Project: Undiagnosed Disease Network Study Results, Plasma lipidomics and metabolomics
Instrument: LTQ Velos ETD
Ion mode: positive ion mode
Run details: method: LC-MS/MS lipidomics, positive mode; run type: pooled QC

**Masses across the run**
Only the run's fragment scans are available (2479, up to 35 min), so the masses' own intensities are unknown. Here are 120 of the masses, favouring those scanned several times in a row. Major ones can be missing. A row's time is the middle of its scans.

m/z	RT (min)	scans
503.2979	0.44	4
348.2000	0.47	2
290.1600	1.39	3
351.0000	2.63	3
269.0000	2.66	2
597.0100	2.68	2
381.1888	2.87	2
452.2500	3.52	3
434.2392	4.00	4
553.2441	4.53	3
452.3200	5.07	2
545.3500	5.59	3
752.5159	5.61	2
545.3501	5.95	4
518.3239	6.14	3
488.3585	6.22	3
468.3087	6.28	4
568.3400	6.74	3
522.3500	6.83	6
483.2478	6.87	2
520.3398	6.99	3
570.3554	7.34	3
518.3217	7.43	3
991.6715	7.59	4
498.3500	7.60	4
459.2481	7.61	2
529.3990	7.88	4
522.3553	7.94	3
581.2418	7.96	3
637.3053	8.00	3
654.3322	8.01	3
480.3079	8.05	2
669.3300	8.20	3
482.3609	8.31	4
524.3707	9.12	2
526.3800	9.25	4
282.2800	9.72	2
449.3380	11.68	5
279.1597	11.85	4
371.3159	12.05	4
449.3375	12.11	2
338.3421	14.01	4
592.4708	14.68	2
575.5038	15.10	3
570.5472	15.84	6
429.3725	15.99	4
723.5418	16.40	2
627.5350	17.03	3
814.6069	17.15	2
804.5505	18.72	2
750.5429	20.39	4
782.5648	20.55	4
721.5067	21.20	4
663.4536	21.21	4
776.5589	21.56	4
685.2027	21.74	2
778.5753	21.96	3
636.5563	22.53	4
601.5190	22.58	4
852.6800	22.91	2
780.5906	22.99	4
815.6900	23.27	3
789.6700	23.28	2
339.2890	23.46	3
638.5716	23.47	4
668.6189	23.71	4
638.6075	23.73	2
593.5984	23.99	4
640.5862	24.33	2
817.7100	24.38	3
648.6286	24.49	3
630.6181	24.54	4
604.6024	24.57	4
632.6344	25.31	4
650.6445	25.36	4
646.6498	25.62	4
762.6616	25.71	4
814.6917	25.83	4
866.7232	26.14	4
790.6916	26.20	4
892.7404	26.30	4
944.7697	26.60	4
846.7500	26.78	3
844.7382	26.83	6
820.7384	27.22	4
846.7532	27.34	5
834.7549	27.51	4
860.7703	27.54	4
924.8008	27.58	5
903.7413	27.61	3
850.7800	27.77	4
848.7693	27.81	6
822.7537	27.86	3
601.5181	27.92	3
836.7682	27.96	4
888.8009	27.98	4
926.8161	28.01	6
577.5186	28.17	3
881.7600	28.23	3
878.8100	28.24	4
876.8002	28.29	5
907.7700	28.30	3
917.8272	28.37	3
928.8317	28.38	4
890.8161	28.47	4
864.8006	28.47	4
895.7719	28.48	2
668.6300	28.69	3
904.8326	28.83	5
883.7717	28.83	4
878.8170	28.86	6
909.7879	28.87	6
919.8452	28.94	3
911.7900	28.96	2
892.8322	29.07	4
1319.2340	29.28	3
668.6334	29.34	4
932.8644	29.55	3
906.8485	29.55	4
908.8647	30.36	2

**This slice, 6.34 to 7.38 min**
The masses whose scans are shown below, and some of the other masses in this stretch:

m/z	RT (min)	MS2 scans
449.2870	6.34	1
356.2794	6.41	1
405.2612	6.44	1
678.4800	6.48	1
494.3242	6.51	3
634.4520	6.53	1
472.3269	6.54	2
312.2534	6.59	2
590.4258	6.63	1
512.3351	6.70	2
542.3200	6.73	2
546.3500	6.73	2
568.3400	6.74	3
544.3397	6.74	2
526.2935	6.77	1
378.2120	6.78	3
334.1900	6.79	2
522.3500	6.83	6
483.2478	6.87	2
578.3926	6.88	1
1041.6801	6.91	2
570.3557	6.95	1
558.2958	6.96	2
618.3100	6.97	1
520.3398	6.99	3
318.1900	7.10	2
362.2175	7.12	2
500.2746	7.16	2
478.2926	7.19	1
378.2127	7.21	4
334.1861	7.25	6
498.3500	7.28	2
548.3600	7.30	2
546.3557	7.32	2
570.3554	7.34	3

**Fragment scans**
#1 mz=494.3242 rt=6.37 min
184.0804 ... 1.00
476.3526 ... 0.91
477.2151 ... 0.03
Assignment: Tentative composition C24H49NO7P+. This scan alone may not settle the call.

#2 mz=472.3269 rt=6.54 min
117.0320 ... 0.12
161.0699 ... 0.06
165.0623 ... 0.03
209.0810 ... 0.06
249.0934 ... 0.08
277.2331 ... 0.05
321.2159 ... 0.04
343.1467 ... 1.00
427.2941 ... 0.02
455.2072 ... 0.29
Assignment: Composition C25H46NO7+; not identified further. This scan alone may not settle the call. Much of the strong signal is not assigned to this ion.

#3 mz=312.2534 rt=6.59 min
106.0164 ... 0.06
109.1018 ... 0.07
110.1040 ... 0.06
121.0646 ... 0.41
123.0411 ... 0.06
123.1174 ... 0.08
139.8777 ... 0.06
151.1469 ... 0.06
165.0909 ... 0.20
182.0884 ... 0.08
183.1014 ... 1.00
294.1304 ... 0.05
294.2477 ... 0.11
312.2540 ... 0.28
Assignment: [M+NH4]+ of C18H30O3, probably NP-40, CC(C)(C)CC(C)(C)c1ccc(OCCOCCO)cc1. Confidence 0.72.
Possible structures for C18H30O3 [M+NH4]+ (probability): NP-40, CC(C)(C)CC(C)(C)c1ccc(OCCOCCO)cc1 (72%); not listed (28%)

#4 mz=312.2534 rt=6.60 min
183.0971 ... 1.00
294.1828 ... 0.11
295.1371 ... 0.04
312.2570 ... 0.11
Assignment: Composition C18H34NO3+; not identified further. This scan alone may not settle the call. Much of the strong signal is not assigned to this ion.

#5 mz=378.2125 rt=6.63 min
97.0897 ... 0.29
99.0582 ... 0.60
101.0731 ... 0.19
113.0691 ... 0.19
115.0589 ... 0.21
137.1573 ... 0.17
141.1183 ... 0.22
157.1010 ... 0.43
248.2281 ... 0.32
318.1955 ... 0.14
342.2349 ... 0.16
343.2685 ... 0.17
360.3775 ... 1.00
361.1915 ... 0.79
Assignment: Mass differences fit HCl to 342.2349. Fragments with one fitting formula: 157.1010 C12H13+. Formula: undetermined. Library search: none.

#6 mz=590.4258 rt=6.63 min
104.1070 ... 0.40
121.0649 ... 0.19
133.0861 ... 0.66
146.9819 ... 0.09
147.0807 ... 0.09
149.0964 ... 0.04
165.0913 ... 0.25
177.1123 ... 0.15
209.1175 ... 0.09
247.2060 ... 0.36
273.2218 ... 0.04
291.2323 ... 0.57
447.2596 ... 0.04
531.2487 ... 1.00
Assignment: Composition C31H60NO9+; not identified further. Confidence 0.98.

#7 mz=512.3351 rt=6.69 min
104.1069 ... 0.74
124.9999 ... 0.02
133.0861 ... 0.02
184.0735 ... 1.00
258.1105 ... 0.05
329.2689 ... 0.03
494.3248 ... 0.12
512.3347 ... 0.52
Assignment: Mass differences fit H2O to 494.3248. A weak lead: LPC 16:0;O, C24H50NO8P, [M+H]+. Confidence 0.99.

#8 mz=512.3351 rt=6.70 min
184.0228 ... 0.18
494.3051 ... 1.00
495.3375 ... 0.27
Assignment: Composition C24H51NO8P+; not identified further. This scan alone may not settle the call.

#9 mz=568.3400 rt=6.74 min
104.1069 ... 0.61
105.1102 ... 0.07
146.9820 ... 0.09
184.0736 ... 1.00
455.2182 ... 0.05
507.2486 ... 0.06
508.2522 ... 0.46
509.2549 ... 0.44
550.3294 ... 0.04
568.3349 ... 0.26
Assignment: A weak lead: LPC 22:6, C30H50NO7P, [M+H]+. Confidence 0.56.

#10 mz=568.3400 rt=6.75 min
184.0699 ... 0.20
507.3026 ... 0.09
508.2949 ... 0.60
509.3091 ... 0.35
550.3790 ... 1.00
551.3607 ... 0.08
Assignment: Composition C30H51NO7P+; not identified further. This scan alone may not settle the call.

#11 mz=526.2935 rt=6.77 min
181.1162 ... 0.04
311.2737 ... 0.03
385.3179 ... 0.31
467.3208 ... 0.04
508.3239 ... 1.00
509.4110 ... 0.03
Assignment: Tentative composition C30H36N7O2+. This scan alone may not settle the call.

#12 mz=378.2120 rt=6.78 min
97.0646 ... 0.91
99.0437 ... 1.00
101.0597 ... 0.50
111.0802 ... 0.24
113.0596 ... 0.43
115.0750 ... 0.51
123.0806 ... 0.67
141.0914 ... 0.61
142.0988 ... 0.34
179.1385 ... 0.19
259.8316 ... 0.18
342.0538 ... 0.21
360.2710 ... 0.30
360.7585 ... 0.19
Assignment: Tentative composition C17H32NO8+. The call may need more than this one scan. Confidence 0.58.

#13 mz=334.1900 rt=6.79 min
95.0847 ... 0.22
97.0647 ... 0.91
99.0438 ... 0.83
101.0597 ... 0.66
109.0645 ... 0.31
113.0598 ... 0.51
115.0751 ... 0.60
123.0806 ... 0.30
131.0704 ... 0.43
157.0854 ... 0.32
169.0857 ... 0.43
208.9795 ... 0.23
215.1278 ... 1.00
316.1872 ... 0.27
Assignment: Fragments with one fitting formula: 131.0704 C6H11O3+, 123.0806 C8H11O+, 113.0598 C6H9O2+. Formula: undetermined. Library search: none.

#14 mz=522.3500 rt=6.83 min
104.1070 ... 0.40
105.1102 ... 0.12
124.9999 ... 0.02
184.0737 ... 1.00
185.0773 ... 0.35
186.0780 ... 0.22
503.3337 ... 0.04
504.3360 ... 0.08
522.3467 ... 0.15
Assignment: Fragments with one fitting formula: 104.1070 C5H14NO+. Possible markers: 104.1070 (choline). Tentative formulas, best first: C26H49N3NaO6+ 0.10. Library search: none.

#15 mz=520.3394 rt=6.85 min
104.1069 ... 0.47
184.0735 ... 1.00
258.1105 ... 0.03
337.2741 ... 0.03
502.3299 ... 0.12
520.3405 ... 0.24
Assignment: LPC 18:2, C26H50NO7P, [M+H]+; lysophosphatidylcholine by its class-specific fragments.

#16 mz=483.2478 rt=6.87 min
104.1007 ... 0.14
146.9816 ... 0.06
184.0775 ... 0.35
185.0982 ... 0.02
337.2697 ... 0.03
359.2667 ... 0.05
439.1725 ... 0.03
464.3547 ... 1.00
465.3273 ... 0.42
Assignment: Tentative composition C23H41NaO7P+. Another ion of the same compound would help confirm this. Much of the strong signal is not assigned to this ion.

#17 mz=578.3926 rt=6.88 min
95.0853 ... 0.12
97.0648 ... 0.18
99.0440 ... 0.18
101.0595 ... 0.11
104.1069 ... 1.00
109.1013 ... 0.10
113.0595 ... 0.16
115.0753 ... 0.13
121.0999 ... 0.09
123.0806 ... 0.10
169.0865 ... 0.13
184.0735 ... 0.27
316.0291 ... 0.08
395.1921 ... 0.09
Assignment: Fragments with one fitting formula: 169.0865 C9H13O3+, 115.0753 C6H11O2+, 104.1069 C5H14NO+, 97.0648 C6H9O+, 95.0853 C7H11+. Possible markers: 104.1069 (choline). Formula: undetermined. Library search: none.

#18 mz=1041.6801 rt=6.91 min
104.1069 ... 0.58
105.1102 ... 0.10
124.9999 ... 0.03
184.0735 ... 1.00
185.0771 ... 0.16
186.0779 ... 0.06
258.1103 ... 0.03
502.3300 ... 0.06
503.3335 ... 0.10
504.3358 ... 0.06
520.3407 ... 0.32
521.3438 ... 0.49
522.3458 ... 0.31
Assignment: Tentative composition C52H101N2O14P2+. The selected precursor is its M+2 isotope peak. Confidence 0.74.

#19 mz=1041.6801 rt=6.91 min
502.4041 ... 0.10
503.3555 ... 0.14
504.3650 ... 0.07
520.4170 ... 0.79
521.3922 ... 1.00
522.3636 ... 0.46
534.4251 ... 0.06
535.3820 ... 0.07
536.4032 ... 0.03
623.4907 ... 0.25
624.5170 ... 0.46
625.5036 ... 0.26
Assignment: Tentative composition C52H101N2O14P2+. The selected precursor is its M+2 isotope peak.

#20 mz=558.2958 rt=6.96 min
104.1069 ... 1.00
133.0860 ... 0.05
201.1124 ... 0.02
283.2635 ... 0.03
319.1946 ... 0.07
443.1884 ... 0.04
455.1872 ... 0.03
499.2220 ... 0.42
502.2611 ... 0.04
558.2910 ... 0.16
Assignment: Elutes with scan 15, and the two masses fit one molecule, C26H50NO7P, as [M+H]+ there and [M+K]+ here. Mass differences fit C3H9N to 499.2220. Likely the lipid LPC 18:2 (C26H50NO7P, [M+K]+). Another ion of the same compound would help confirm this. Confidence 0.79.

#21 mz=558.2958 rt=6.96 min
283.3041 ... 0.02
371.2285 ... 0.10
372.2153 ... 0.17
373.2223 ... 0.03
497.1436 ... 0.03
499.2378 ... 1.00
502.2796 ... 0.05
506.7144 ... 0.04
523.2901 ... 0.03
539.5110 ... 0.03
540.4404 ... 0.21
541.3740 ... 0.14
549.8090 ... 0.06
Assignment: Appears at about the same time as scan 15, and together they fit one molecule, C26H50NO7P, as [M+H]+ there and [M+K]+ here. So this ion is probably C26H50KNO7P+.

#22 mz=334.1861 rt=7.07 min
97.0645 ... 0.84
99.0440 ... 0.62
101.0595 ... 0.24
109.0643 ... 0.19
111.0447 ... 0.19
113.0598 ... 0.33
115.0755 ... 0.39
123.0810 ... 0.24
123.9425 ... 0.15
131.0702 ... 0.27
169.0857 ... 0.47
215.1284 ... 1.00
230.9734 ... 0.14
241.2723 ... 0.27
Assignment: Ion C15H28NO7+, likely [M+NH4]+ of C15H24O7; structure open. This scan alone may not settle the call. Confidence 0.75.

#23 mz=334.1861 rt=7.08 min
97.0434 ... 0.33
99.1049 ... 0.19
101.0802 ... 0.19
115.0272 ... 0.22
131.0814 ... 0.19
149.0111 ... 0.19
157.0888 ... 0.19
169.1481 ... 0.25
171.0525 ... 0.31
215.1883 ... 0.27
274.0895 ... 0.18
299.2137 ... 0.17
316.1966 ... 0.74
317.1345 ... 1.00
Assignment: Composition C15H28NO7+; not identified further. This scan alone may not settle the call.

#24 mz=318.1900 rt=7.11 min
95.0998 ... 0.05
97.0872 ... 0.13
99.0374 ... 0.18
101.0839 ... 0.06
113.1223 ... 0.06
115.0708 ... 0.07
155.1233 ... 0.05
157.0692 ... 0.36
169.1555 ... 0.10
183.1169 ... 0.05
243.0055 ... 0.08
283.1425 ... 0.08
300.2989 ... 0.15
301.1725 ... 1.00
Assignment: Composition C15H28NO6+; not identified further. This scan alone may not settle the call. Much of the strong signal is not assigned to this ion.

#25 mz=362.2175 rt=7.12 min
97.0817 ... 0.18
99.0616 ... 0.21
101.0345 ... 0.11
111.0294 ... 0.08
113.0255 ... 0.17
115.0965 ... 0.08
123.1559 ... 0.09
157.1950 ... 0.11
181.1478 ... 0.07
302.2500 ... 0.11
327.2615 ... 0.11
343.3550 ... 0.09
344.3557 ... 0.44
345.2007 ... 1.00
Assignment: Composition C17H32NO7+; not identified further. This scan alone may not settle the call.

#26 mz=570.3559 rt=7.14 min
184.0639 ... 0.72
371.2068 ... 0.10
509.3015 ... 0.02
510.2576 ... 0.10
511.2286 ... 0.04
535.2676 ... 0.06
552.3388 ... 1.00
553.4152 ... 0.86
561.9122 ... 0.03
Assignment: Composition C30H53NO7P+; not identified further. This scan alone may not settle the call.

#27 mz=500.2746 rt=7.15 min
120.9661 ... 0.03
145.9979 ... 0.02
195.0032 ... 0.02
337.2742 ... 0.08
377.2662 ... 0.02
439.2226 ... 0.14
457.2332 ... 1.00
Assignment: A weak lead: LPE 18:2, C23H44NO7P, [M+Na]+. Confidence 0.53.

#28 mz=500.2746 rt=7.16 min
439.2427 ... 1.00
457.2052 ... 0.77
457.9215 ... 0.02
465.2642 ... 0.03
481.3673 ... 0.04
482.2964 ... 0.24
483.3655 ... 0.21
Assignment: Composition C23H44NNaO7P+; not identified further. This scan alone may not settle the call.

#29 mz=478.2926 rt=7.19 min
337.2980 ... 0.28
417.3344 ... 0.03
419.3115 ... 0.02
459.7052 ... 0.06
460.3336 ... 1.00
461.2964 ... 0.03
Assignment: Comes out with scan 27, and together they fit one molecule, C23H44NO7P, as [M+Na]+ there and [M+H]+ here. So this ion is probably C23H45NO7P+.

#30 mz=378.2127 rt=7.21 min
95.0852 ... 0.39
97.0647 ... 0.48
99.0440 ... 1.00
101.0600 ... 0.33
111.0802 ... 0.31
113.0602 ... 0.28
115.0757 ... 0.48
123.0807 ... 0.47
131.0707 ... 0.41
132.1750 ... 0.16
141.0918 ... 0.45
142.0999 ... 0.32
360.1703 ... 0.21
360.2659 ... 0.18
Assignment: Tentative composition C17H32NO8+. The call may need more than this one scan. Confidence 0.56.

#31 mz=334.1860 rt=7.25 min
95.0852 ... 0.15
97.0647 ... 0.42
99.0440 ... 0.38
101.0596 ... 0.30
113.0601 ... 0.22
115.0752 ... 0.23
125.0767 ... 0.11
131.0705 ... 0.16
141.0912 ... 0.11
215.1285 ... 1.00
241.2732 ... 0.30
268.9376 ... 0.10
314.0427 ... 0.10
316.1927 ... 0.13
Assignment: Ion C15H28NO7+, likely [M+NH4]+ of C15H24O7; structure open. This scan alone may not settle the call. Confidence 0.75.

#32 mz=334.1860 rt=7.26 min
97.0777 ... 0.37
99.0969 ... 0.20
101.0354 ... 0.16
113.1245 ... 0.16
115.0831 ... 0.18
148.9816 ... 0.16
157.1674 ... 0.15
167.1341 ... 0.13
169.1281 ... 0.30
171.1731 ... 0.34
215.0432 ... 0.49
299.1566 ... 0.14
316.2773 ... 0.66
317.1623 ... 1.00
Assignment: Composition C15H28NO7+; not identified further. This scan alone may not settle the call.

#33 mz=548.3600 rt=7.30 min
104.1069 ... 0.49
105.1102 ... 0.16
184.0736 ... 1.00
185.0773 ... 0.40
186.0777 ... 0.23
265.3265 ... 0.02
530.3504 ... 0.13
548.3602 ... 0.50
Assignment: Mass differences fit H2O to 530.3504. Fragments with one fitting formula: 104.1069 C5H14NO+. Possible markers: 104.1069 (choline). Formula: undetermined. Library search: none.

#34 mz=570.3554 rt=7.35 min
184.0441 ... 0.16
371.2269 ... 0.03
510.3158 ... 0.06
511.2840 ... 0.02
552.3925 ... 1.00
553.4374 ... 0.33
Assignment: Composition C30H53NO7P+; not identified further. This scan alone may not settle the call. Much of the strong signal is not assigned to this ion.

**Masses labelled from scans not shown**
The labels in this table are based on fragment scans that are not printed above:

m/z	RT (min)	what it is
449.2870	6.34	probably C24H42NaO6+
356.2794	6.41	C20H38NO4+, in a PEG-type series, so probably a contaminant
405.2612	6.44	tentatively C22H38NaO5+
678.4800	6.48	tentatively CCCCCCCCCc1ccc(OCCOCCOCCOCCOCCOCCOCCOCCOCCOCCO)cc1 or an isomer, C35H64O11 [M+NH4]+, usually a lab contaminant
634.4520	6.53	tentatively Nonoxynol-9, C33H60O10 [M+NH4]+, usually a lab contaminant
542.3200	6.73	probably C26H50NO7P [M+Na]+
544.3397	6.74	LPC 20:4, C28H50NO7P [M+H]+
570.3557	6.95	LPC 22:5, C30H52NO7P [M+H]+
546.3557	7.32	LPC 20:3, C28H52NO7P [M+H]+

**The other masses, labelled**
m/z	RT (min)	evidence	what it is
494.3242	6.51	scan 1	tentatively C24H49NO7P+
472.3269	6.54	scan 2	probably C25H46NO7+ (the spectrum may be mixed)
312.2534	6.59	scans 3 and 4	likely NP-40, C18H30O3 [M+NH4]+, usually a lab contaminant
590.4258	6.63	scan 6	C31H60NO9+
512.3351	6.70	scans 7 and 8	tentatively LPC 16:0;O, C24H50NO8P [M+H]+
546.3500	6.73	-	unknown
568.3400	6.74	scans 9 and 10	tentatively LPC 22:6, C30H50NO7P [M+H]+
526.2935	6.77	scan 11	tentatively C30H36N7O2+
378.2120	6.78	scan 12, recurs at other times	tentatively C17H32NO8+ (perhaps background, or a peak's tail)
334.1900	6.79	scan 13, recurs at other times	unknown (perhaps background, or a peak's tail)
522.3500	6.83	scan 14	unknown
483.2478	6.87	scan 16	tentatively C23H41NaO7P+ (the spectrum may be mixed)
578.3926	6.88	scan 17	unknown
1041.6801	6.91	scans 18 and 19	perhaps an isotope peak of C52H101N2O14P2+
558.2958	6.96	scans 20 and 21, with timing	probably [M+K]+ of the molecule that gives 520.3398 (LPC 18:2)
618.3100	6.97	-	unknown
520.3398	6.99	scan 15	LPC 18:2, C26H50NO7P [M+H]+
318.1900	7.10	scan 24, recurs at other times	probably C15H28NO6+ (the spectrum may be mixed) (perhaps background, or a peak's tail)
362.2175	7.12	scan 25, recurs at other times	probably C17H32NO7+ (perhaps background, or a peak's tail)
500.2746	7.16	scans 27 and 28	tentatively LPE 18:2, C23H44NO7P [M+Na]+
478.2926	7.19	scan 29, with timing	probably [M+H]+ of the molecule that gives 500.2746 (tentatively LPE 18:2)
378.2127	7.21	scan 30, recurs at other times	tentatively C17H32NO8+ (perhaps background, or a peak's tail)
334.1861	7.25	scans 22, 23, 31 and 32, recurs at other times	probably C15H24O7 [M+NH4]+ (perhaps background, or a peak's tail)
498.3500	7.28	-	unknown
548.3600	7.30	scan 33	unknown
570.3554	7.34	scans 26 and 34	probably C30H53NO7P+

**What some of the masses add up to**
- At 6.99 min, 2 masses probably come from one molecule, LPC 18:2 (C26H50NO7P): 520.3398 [M+H]+ and 558.2958 [M+K]+.
- At 7.16 min, 2 masses probably come from one molecule, tentatively LPE 18:2 (C23H44NO7P): 500.2746 [M+Na]+ and 478.2926 [M+H]+.